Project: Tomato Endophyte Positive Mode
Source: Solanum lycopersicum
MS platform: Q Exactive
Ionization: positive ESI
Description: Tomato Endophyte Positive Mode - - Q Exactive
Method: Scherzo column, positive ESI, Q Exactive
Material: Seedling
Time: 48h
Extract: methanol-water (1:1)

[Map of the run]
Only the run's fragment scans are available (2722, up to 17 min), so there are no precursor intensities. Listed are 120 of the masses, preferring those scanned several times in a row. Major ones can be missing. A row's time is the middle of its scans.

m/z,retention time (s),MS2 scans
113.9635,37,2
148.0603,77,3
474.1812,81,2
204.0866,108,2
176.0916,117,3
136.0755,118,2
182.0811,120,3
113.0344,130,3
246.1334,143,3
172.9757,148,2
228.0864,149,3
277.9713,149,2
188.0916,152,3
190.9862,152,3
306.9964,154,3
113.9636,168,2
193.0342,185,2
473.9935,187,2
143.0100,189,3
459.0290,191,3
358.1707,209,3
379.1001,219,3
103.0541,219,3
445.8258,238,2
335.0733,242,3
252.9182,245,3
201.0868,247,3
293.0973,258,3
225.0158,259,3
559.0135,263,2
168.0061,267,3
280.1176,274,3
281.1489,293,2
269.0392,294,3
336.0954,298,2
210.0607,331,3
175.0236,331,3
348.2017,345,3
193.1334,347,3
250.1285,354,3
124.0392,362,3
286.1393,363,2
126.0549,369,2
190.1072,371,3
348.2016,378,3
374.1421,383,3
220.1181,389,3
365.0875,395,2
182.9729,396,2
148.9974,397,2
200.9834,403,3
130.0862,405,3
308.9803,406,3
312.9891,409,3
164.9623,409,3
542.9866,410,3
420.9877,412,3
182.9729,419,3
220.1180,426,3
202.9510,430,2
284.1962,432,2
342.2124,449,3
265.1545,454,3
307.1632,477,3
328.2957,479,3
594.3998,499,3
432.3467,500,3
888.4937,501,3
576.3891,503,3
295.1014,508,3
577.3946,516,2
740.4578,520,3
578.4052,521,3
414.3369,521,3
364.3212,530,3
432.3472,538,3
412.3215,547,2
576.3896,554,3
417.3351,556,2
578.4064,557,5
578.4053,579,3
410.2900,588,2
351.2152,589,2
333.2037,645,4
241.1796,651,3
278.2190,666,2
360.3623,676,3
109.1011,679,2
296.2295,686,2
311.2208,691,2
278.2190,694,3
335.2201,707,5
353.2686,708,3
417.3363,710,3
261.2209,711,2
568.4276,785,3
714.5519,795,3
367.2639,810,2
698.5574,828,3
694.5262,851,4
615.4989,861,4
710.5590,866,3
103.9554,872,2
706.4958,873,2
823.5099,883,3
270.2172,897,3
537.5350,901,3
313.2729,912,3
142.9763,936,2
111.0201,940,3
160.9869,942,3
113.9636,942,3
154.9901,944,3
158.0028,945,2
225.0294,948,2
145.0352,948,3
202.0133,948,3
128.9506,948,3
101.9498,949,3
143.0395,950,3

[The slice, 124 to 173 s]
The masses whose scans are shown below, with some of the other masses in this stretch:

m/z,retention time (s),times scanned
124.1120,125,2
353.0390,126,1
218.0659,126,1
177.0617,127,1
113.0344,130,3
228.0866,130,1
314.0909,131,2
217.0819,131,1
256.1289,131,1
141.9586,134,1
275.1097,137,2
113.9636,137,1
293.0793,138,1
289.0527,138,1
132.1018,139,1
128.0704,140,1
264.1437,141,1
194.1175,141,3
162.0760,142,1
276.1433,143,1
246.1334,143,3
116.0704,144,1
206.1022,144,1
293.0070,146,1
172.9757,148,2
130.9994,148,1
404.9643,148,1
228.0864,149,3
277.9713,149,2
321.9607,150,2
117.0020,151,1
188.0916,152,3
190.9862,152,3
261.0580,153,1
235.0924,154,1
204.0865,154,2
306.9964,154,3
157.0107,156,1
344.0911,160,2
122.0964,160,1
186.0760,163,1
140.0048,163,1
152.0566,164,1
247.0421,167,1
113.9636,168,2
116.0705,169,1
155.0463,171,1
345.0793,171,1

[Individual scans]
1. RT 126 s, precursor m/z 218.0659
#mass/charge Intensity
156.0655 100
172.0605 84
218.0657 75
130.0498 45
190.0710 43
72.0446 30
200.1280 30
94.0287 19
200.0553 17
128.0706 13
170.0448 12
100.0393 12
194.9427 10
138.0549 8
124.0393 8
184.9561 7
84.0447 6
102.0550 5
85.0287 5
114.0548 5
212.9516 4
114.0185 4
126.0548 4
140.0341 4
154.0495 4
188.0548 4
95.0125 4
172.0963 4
Ion formula C8H12NO6+; adduct and structure open.
Annotated peaks: m/z 72.0446 C3H6NO+ (loss of C5H6O5) | m/z 84.0447 C4H6NO+ (loss of C4H6O5) | m/z 85.0287 C4H5O2+ (loss of C4H7NO4) | m/z 94.0287 C5H4NO+ (loss of C3H8O5) | m/z 100.0393 C4H6NO2+ (loss of C4H6O4) | m/z 102.0550 C4H8NO2+ (loss of C4H4O4) | m/z 114.0185 C4H4NO3+ (loss of C4H8O3) | m/z 114.0548 C5H8NO2+ (loss of C3H4O4) | m/z 124.0393 C6H6NO2+ (loss of C2H6O4) | m/z 126.0548 C6H8NO2+ (loss of C2H4O4) | m/z 128.0706 C6H10NO2+ (loss of C2H2O4) | m/z 130.0498 C5H8NO3+ (loss of C3H4O3) | m/z 138.0549 C7H8NO2+ (loss of CH4O4) | m/z 140.0341 C6H6NO3+ (loss of C2H6O3) | m/z 154.0495 C7H8NO3+ (loss of CH2O2 + H2O) | m/z 156.0655 C7H10NO3+ (loss of CH2O3) | m/z 170.0448 C7H8NO4+ (loss of CH4O2) | m/z 172.0605 C7H10NO4+ (loss of CH2O2) | m/z 190.0710 C7H12NO5+ (loss of CO) | m/z 200.0553 C8H10NO5+ (loss of H2O) | m/z 218.0657 precursor

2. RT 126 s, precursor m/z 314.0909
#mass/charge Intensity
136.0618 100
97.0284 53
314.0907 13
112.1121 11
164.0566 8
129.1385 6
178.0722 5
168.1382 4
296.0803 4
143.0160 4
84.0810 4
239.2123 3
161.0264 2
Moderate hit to 5'-Deoxy-5'-(methylsulfinyl)adenosine, CS(=O)CC1OC(n2cnc3c(N)ncnc32)C(O)C1O; C11H15N5O4S as [M+H]+. The formula is firmer than the structure.
Annotated peaks: m/z 97.0284 C5H5O2+ | m/z 136.0618 C5H6N5+ (loss of C6H10O4S) | m/z 143.0160 C6H7O2S+ (loss of C5H9N5O2) | m/z 164.0566 C6H6N5O+ (loss of C5H10O3S) | m/z 178.0722 C7H8N5O+ (loss of C4H8O3S) | m/z 314.0907 precursor

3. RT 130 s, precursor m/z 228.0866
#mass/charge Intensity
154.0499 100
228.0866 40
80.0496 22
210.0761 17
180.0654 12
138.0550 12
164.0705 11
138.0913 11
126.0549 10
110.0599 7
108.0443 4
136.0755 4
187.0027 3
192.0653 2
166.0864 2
Ion formula C10H14NO5+; adduct and structure open.
Annotated peaks: m/z 80.0496 C5H6N+ (loss of C5H8O5) | m/z 108.0443 C6H6NO+ (loss of C4H8O4) | m/z 110.0599 C6H8NO+ (loss of C4H6O4) | m/z 126.0549 C6H8NO2+ (loss of C4H6O3) | m/z 138.0550 C7H8NO2+ (loss of C3H6O3) | m/z 138.0913 C8H12NO+ (loss of C2H2O4) | m/z 154.0499 C7H8NO3+ (loss of C3H6O2) | m/z 164.0705 C9H10NO2+ (loss of CH2O2 + H2O) | m/z 180.0654 C9H10NO3+ (loss of CH4O2) | m/z 210.0761 C10H12NO4+ (loss of H2O) | m/z 228.0866 precursor

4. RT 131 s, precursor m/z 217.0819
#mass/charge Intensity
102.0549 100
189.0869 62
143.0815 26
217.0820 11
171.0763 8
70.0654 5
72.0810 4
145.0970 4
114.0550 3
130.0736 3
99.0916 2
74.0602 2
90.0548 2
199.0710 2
Likely formula C8H12N2O5 ([M+H]+, ion C8H13N2O5+). Likely class: Carboxylic acids and derivatives.
Annotated peaks: m/z 70.0654 C4H8N+ (loss of C4H5NO5) | m/z 72.0810 C4H10N+ (loss of C4H3NO5) | m/z 102.0549 C4H8NO2+ (loss of C4H5NO3) | m/z 143.0815 C6H11N2O2+ (loss of C2H2O3) | m/z 171.0763 C7H11N2O3+ (loss of CH2O2) | m/z 189.0869 C7H13N2O4+ (loss of CO) | m/z 217.0820 precursor
Possible structures (probability): 0.19 2-[4-(carboxymethyl)-3-oxopiperazin-1-yl]acetic acid, O=C(O)CN1CCN(CC(=O)O)C(=O)C1 as [M+H]+ | 0.13 Ethylenediaminetriacetic acid, O=C(O)CNCCN(CC(=O)O)CC(=O)O as [M+H-H2O]+ | 0.03 CC(C(=O)O)N1CC(C(=O)O)NCC1=O as [M+H]+ (in silico) | 0.65 something else

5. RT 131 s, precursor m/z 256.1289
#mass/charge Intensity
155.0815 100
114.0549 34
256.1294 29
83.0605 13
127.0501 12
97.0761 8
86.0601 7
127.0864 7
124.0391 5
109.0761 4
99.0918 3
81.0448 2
Ion formula C11H18N3O4+; adduct and structure open.
Annotated peaks: m/z 83.0605 C4H7N2+ (loss of C7H11NO4) | m/z 86.0601 C4H8NO+ (loss of C7H10N2O3) | m/z 97.0761 C5H9N2+ (loss of C6H9NO4) | m/z 114.0549 C5H8NO2+ (loss of C6H10N2O2) | m/z 124.0391 C6H6NO2+ (loss of C5H12N2O2) | m/z 127.0501 C5H7N2O2+ (loss of C6H11NO2) | m/z 127.0864 C6H11N2O+ (loss of C5H7NO3) | m/z 155.0815 C7H11N2O2+ (loss of C4H7NO2) | m/z 256.1294 precursor

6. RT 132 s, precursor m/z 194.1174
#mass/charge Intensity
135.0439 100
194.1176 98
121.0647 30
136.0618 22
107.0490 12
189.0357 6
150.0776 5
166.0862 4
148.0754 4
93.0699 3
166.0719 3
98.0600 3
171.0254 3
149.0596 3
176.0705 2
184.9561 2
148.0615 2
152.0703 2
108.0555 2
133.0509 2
Ion formula C11H16NO2+; adduct and structure open.
Annotated peaks: m/z 107.0490 C7H7O+ (loss of C4H9NO) | m/z 121.0647 C8H9O+ (loss of C3H7NO) | m/z 135.0439 C8H7O2+ (loss of C3H9N) | m/z 194.1176 precursor

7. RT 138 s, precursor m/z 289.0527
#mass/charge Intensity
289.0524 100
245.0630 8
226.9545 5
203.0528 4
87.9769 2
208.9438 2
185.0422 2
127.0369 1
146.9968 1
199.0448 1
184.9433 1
Likely formula C9H14O9 ([M+Na]+, ion C9H14NaO9+).
Annotated peaks: m/z 127.0369 C4H8NaO3+ (loss of C5H6O6) | m/z 185.0422 C6H10NaO5+ (loss of C3H4O4) | m/z 199.0448 C5H11O8+ (loss of C4H3NaO) | m/z 203.0528 C6H12NaO6+ (loss of C3H2O3) | m/z 245.0630 C8H14NaO7+ (loss of CO2) | m/z 289.0524 precursor
Possible structures for C9H14O9 [M+Na]+ (probability): 0.24 O=C(O)CC(=O)OCC1OC(O)C(O)C(O)C1O | 0.05 O=CC(O)C(O)C(O)C(O)COC(=O)CC(=O)O | 0.71 something else

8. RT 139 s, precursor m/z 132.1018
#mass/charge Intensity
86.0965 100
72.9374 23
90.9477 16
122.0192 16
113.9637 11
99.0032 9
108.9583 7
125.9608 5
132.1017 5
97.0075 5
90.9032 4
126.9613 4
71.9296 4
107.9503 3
Tentatively Leucine, CC(C)CC(N)C(=O)O or a related isomer (C6H13NO2, [M+H]+).
Annotated peaks: m/z 86.0965 C5H12N+ (loss of CH2O2) | m/z 132.1017 precursor

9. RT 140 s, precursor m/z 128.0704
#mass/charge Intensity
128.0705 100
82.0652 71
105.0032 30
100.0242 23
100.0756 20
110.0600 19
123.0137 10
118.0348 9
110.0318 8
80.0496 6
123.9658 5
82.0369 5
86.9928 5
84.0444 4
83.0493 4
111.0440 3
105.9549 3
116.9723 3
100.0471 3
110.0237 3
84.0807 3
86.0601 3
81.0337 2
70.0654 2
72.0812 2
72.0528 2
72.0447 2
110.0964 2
Ion formula C6H10NO2+; adduct and structure open.
Annotated peaks: m/z 80.0496 C5H6N+ (loss of CH4O2) | m/z 82.0652 C5H8N+ (loss of CH2O2) | m/z 83.0493 C5H7O+ (loss of CH3NO) | m/z 84.0444 C4H6NO+ (loss of C2H4O) | m/z 100.0756 C5H10NO+ (loss of CO) | m/z 110.0600 C6H8NO+ (loss of H2O) | m/z 111.0440 C6H7O2+ (loss of NH3) | m/z 128.0705 precursor

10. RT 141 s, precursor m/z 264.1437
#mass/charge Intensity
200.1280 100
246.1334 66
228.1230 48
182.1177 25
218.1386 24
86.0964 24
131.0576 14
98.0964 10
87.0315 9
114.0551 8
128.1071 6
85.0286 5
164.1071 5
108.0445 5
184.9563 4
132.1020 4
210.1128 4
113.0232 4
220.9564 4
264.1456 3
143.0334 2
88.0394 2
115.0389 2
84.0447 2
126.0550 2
Level 3: related to the [M+H]+ ion of a known compound, CC(C)CC(NC(C=O)C(O)C(O)C(O)CO)C(=O)O, with -CH2O (-30.0106 Da). That gives C11H21NO6 ([M+H]+). The link is tentative.
Annotated peaks: m/z 84.0447 C4H6NO+ (loss of C7H16O5) | m/z 85.0286 C4H5O2+ (loss of C7H17NO4) | m/z 86.0964 C5H12N+ (loss of C6H10O6) | m/z 88.0394 C3H6NO2+ (loss of C8H16O4) | m/z 98.0964 C6H12N+ (loss of C5H10O6) | m/z 114.0551 C5H8NO2+ (loss of C6H14O4) | m/z 126.0550 C6H8NO2+ | m/z 128.1071 C7H14NO+ (loss of C4H8O5) | m/z 132.1020 C6H14NO2+ (loss of C5H8O4) | m/z 164.1071 C10H14NO+ | m/z 182.1177 C10H16NO2+ | m/z 200.1280 C10H18NO3+ (loss of CH2O2 + H2O) | m/z 210.1128 C11H16NO3+ (loss of 3 H2O) | m/z 218.1386 C10H20NO4+ (loss of CH2O2) | m/z 228.1230 C11H18NO4+ (loss of 2 H2O) | m/z 246.1334 C11H20NO5+ (loss of H2O) | m/z 264.1456 precursor

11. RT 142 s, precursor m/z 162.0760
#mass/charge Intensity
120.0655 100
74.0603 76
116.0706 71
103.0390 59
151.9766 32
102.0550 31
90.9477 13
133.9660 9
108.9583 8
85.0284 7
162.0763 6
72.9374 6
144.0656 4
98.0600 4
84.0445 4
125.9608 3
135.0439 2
Likely formula C6H11NO4 ([M+H]+, ion C6H12NO4+).
Annotated peaks: m/z 74.0603 C3H8NO+ (loss of C3H4O3) | m/z 85.0284 C4H5O2+ (loss of C2H7NO2) | m/z 98.0600 C5H8NO+ (loss of CH2O2 + H2O) | m/z 102.0550 C4H8NO2+ (loss of C2H4O2) | m/z 103.0390 C4H7O3+ (loss of C2H5NO) | m/z 116.0706 C5H10NO2+ (loss of CH2O2) | m/z 120.0655 C4H10NO3+ (loss of C2H2O) | m/z 144.0656 C6H10NO3+ (loss of H2O) | m/z 162.0763 precursor

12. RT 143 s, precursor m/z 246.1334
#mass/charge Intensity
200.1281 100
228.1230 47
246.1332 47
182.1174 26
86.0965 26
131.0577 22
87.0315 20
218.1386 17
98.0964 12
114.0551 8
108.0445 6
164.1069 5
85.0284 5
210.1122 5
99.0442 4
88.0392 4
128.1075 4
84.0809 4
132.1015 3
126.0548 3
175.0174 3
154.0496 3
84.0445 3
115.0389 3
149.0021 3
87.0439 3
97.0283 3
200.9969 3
Elutes with scan 10, and the two masses fit one molecule, C11H21NO6, as [M+H]+ there and [M+H-H2O]+ here. That would make the ion C11H20NO5+.
Annotated peaks: m/z 84.0809 C5H10N+ (loss of C6H10O5) | m/z 85.0284 C4H5O2+ (loss of C7H15NO3) | m/z 86.0965 C5H12N+ (loss of C6H8O5) | m/z 88.0392 C3H6NO2+ (loss of C8H14O3) | m/z 98.0964 C6H12N+ (loss of C5H8O5) | m/z 99.0442 C5H7O2+ (loss of C6H13NO3) | m/z 108.0445 C6H6NO+ | m/z 114.0551 C5H8NO2+ (loss of C6H12O3) | m/z 128.1075 C7H14NO+ (loss of C4H6O4) | m/z 164.1069 C10H14NO+ | m/z 182.1174 C10H16NO2+ (loss of CH2O2 + H2O) | m/z 200.1281 C10H18NO3+ (loss of CH2O2) | m/z 210.1122 C11H16NO3+ (loss of 2 H2O) | m/z 218.1386 C10H20NO4+ (loss of CO) | m/z 228.1230 C11H18NO4+ (loss of H2O) | m/z 246.1332 precursor

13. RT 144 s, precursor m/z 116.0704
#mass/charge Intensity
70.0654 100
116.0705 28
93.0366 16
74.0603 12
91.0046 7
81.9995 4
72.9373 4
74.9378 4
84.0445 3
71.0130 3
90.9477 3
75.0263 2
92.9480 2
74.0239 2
[M+H]+ of C5H9NO2; probably Proline, O=C(O)C1CCCN1 or a near isomer.
Annotated peaks: m/z 70.0654 C4H8N+ (loss of CH2O2) | m/z 74.0603 C3H8NO+ (loss of C2H2O) | m/z 116.0705 precursor
Possible structures for C5H9NO2 [M+H]+ (probability): 0.23 Proline, O=C(O)C1CCCN1 | 0.77 something else

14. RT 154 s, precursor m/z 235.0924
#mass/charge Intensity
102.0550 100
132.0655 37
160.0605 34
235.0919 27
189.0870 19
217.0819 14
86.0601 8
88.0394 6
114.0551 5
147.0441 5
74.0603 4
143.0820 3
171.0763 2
[M+H]+ of C8H14N2O6, probably Ethylenediaminetriacetic acid, O=C(O)CNCCN(CC(=O)O)CC(=O)O. Likely class: Carboxylic acids and derivatives.
Annotated peaks: m/z 74.0603 C3H8NO+ (loss of C5H7NO5) | m/z 86.0601 C4H8NO+ (loss of C4H7NO5) | m/z 88.0394 C3H6NO2+ (loss of C5H9NO4) | m/z 102.0550 C4H8NO2+ (*CCNCC(=O)O) | m/z 114.0551 C5H8NO2+ (loss of C3H7NO4) | m/z 132.0655 C5H10NO3+ (loss of C3H5NO3) | m/z 160.0605 C6H10NO4+ (*CCN(CC(=O)O)CC(=O)O) | m/z 189.0870 C7H13N2O4+ (loss of CH2O2) | m/z 217.0819 C8H13N2O5+ (loss of H2O) | m/z 235.0919 precursor
Possible structures for C8H14N2O6 [M+H]+ (probability): 0.70 Ethylenediaminetriacetic acid, O=C(O)CNCCN(CC(=O)O)CC(=O)O | 0.30 something else

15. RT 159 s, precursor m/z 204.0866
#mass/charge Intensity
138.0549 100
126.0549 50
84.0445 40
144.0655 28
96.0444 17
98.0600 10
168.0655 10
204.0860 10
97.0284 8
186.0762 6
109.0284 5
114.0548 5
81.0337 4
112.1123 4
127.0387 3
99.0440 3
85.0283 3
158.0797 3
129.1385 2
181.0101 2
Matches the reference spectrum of N-acetylglucosamine. Formula C8H15NO6, ion [M+H-H2O]+, structure CC(=O)NC1C(O)OC(CO)C(O)C1O. The spectrum does not separate it from N-Acetyl-D-Mannosamine (CC(O)=NC(C=O)C(O)C(O)C(O)CO).
Annotated peaks: m/z 81.0337 C5H5O+ (loss of C3H9NO4) | m/z 84.0445 C4H6NO+ (loss of C4H8O4) | m/z 96.0444 C5H6NO+ (loss of C3H8O4) | m/z 97.0284 C5H5O2+ (loss of C3H9NO3) | m/z 98.0600 C5H8NO+ (loss of C3H6O4) | m/z 99.0440 C5H7O2+ (loss of C3H7NO3) | m/z 109.0284 C6H5O2+ | m/z 114.0548 C5H8NO2+ (loss of C3H6O3) | m/z 126.0549 C6H8NO2+ (loss of C2H6O3) | m/z 127.0387 C6H7O3+ (loss of C2H7NO2) | m/z 138.0549 C7H8NO2+ | m/z 144.0655 C6H10NO3+ (loss of C2H4O2) | m/z 168.0655 C8H10NO3+ (loss of 2 H2O) | m/z 186.0762 C8H12NO4+ (loss of H2O) | m/z 204.0860 precursor

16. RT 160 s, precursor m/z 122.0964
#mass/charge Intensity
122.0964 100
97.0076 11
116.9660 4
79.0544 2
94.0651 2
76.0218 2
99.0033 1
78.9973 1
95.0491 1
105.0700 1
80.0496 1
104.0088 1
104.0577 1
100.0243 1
Ion formula C8H12N+; adduct and structure open.

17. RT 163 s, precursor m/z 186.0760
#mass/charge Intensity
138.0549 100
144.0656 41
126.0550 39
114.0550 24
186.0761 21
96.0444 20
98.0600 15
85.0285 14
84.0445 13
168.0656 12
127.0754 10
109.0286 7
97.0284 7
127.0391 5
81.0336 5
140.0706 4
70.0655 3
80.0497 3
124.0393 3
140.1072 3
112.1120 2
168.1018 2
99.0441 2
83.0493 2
Ion formula C8H12NO4+; adduct and structure open.
Annotated peaks: m/z 81.0336 C5H5O+ (loss of C3H7NO3) | m/z 84.0445 C4H6NO+ (loss of C4H6O3) | m/z 85.0285 C4H5O2+ (loss of C4H7NO2) | m/z 96.0444 C5H6NO+ (loss of C3H6O3) | m/z 97.0284 C5H5O2+ (loss of C3H7NO2) | m/z 98.0600 C5H8NO+ (loss of C3H4O3) | m/z 109.0286 C6H5O2+ (loss of C2H7NO2) | m/z 114.0550 C5H8NO2+ (loss of C3H4O2) | m/z 126.0550 C6H8NO2+ (loss of C2H4O2) | m/z 127.0391 C6H7O3+ (loss of C2H5NO) | m/z 127.0754 C7H11O2+ (loss of CHNO2) | m/z 138.0549 C7H8NO2+ (loss of CH4O2) | m/z 140.0706 C7H10NO2+ (loss of CH2O2) | m/z 144.0656 C6H10NO3+ (loss of C2H2O) | m/z 168.0656 C8H10NO3+ (loss of H2O) | m/z 186.0761 precursor

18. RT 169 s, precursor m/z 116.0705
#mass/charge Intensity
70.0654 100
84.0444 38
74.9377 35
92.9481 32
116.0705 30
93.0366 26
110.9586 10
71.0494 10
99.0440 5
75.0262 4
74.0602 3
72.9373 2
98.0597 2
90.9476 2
Likely formula C5H9NO2 ([M+H]+, ion C5H10NO2+).
Annotated peaks: m/z 70.0654 C4H8N+ (loss of CH2O2) | m/z 71.0494 C4H7O+ (loss of CH3NO) | m/z 84.0444 C4H6NO+ (loss of CH4O) | m/z 99.0440 C5H7O2+ (loss of NH3) | m/z 116.0705 precursor
Possible structures for C5H9NO2 [M+H]+ (probability): 0.39 Proline, O=C(O)C1CCCN1 | 0.61 something else

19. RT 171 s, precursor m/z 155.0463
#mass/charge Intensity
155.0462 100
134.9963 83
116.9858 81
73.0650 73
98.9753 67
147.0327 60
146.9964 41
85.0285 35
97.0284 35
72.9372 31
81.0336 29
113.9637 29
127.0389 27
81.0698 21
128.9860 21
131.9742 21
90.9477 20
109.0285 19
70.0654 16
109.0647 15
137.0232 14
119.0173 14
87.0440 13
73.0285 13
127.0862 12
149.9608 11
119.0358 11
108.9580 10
Low-mass fragments fit 127.0389 C6H7O3+, 109.0285 C6H5O2+, 97.0284 C5H5O2+, 87.0440 C4H7O2+, 85.0285 C4H5O2+, 81.0336 C5H5O+, 73.0650 C4H9O+, 73.0285 C3H5O2+.

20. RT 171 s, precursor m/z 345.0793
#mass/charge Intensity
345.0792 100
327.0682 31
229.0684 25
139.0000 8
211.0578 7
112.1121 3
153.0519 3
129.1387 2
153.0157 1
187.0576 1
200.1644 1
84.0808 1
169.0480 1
Likely formula C12H18O10 ([M+Na]+, ion C12H18NaO10+).
Annotated peaks: m/z 139.0000 C4H4NaO4+ | m/z 153.0519 C6H10NaO3+ (loss of C6H8O7) | m/z 211.0578 C8H12NaO5+ (loss of C4H6O5) | m/z 229.0684 C8H14NaO6+ (loss of C4H4O4) | m/z 327.0682 C12H16NaO9+ (loss of H2O) | m/z 345.0792 precursor
Possible structures for C12H18O10 [M+Na]+ (probability): 0.37 Lepidimoic acid, CC1OC(O)C(OC2OC(C(=O)O)=CC(O)C2O)C(O)C1O | 0.14 CC(O)C(O)C(O)C(C=O)OC1OC(C(=O)O)=CC(O)C1O | 0.04 CC(O)C1OC(O)C(OC2OC(C(=O)O)=CC(O)C2O)C1O | 0.45 something else

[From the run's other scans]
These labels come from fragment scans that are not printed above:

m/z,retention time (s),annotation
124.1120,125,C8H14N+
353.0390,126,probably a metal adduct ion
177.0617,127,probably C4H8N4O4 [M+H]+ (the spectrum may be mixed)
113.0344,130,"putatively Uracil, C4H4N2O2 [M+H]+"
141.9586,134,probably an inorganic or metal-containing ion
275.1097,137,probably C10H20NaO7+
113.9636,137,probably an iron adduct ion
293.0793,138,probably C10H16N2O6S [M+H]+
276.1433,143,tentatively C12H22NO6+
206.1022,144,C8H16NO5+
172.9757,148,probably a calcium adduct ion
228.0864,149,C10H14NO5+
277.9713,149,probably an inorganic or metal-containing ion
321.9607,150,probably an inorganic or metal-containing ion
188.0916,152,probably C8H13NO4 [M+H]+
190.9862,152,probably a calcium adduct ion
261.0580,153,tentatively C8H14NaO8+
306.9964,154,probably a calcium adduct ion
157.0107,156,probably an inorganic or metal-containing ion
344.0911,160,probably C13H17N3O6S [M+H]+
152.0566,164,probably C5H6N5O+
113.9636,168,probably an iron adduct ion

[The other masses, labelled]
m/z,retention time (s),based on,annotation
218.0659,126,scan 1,C8H12NO6+
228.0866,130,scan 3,C10H14NO5+
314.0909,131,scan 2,"tentatively 5'-Deoxy-5'-(methylsulfinyl)adenosine or an isomer, C11H15N5O4S [M+H]+"
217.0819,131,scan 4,probably C8H12N2O5 [M+H]+
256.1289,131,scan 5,C11H18N3O4+
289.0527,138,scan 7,probably C9H14O9 [M+Na]+
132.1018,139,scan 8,"tentatively Leucine or an isomer, C6H13NO2 [M+H]+"
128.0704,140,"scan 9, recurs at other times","C6H10NO2+ (perhaps background, or a peak's tail)"
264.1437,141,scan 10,probably C11H21NO6 [M+H]+
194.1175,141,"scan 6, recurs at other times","C11H16NO2+ (perhaps background, or a peak's tail)"
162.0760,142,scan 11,probably C6H11NO4 [M+H]+
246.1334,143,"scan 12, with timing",probably [M+H-H2O]+ of the molecule that gives 264.1437 (C11H21NO6)
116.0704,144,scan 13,"likely Proline or an isomer, C5H9NO2 [M+H]+"
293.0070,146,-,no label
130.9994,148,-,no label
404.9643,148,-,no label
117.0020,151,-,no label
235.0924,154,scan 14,"likely Ethylenediaminetriacetic acid, C8H14N2O6 [M+H]+"
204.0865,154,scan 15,"putatively N-acetylglucosamine or an isomer, C8H15NO6 [M+H-H2O]+"
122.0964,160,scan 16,probably C8H12N+
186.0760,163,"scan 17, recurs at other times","C8H12NO4+ (perhaps background, or a peak's tail)"
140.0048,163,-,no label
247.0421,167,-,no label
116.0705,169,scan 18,probably C5H9NO2 [M+H]+
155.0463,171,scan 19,no label
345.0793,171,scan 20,probably C12H18O10 [M+Na]+

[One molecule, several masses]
- At 141 s, 2 masses probably come from one molecule, C11H21NO6: 264.1437 [M+H]+ and 246.1334 [M+H-H2O]+.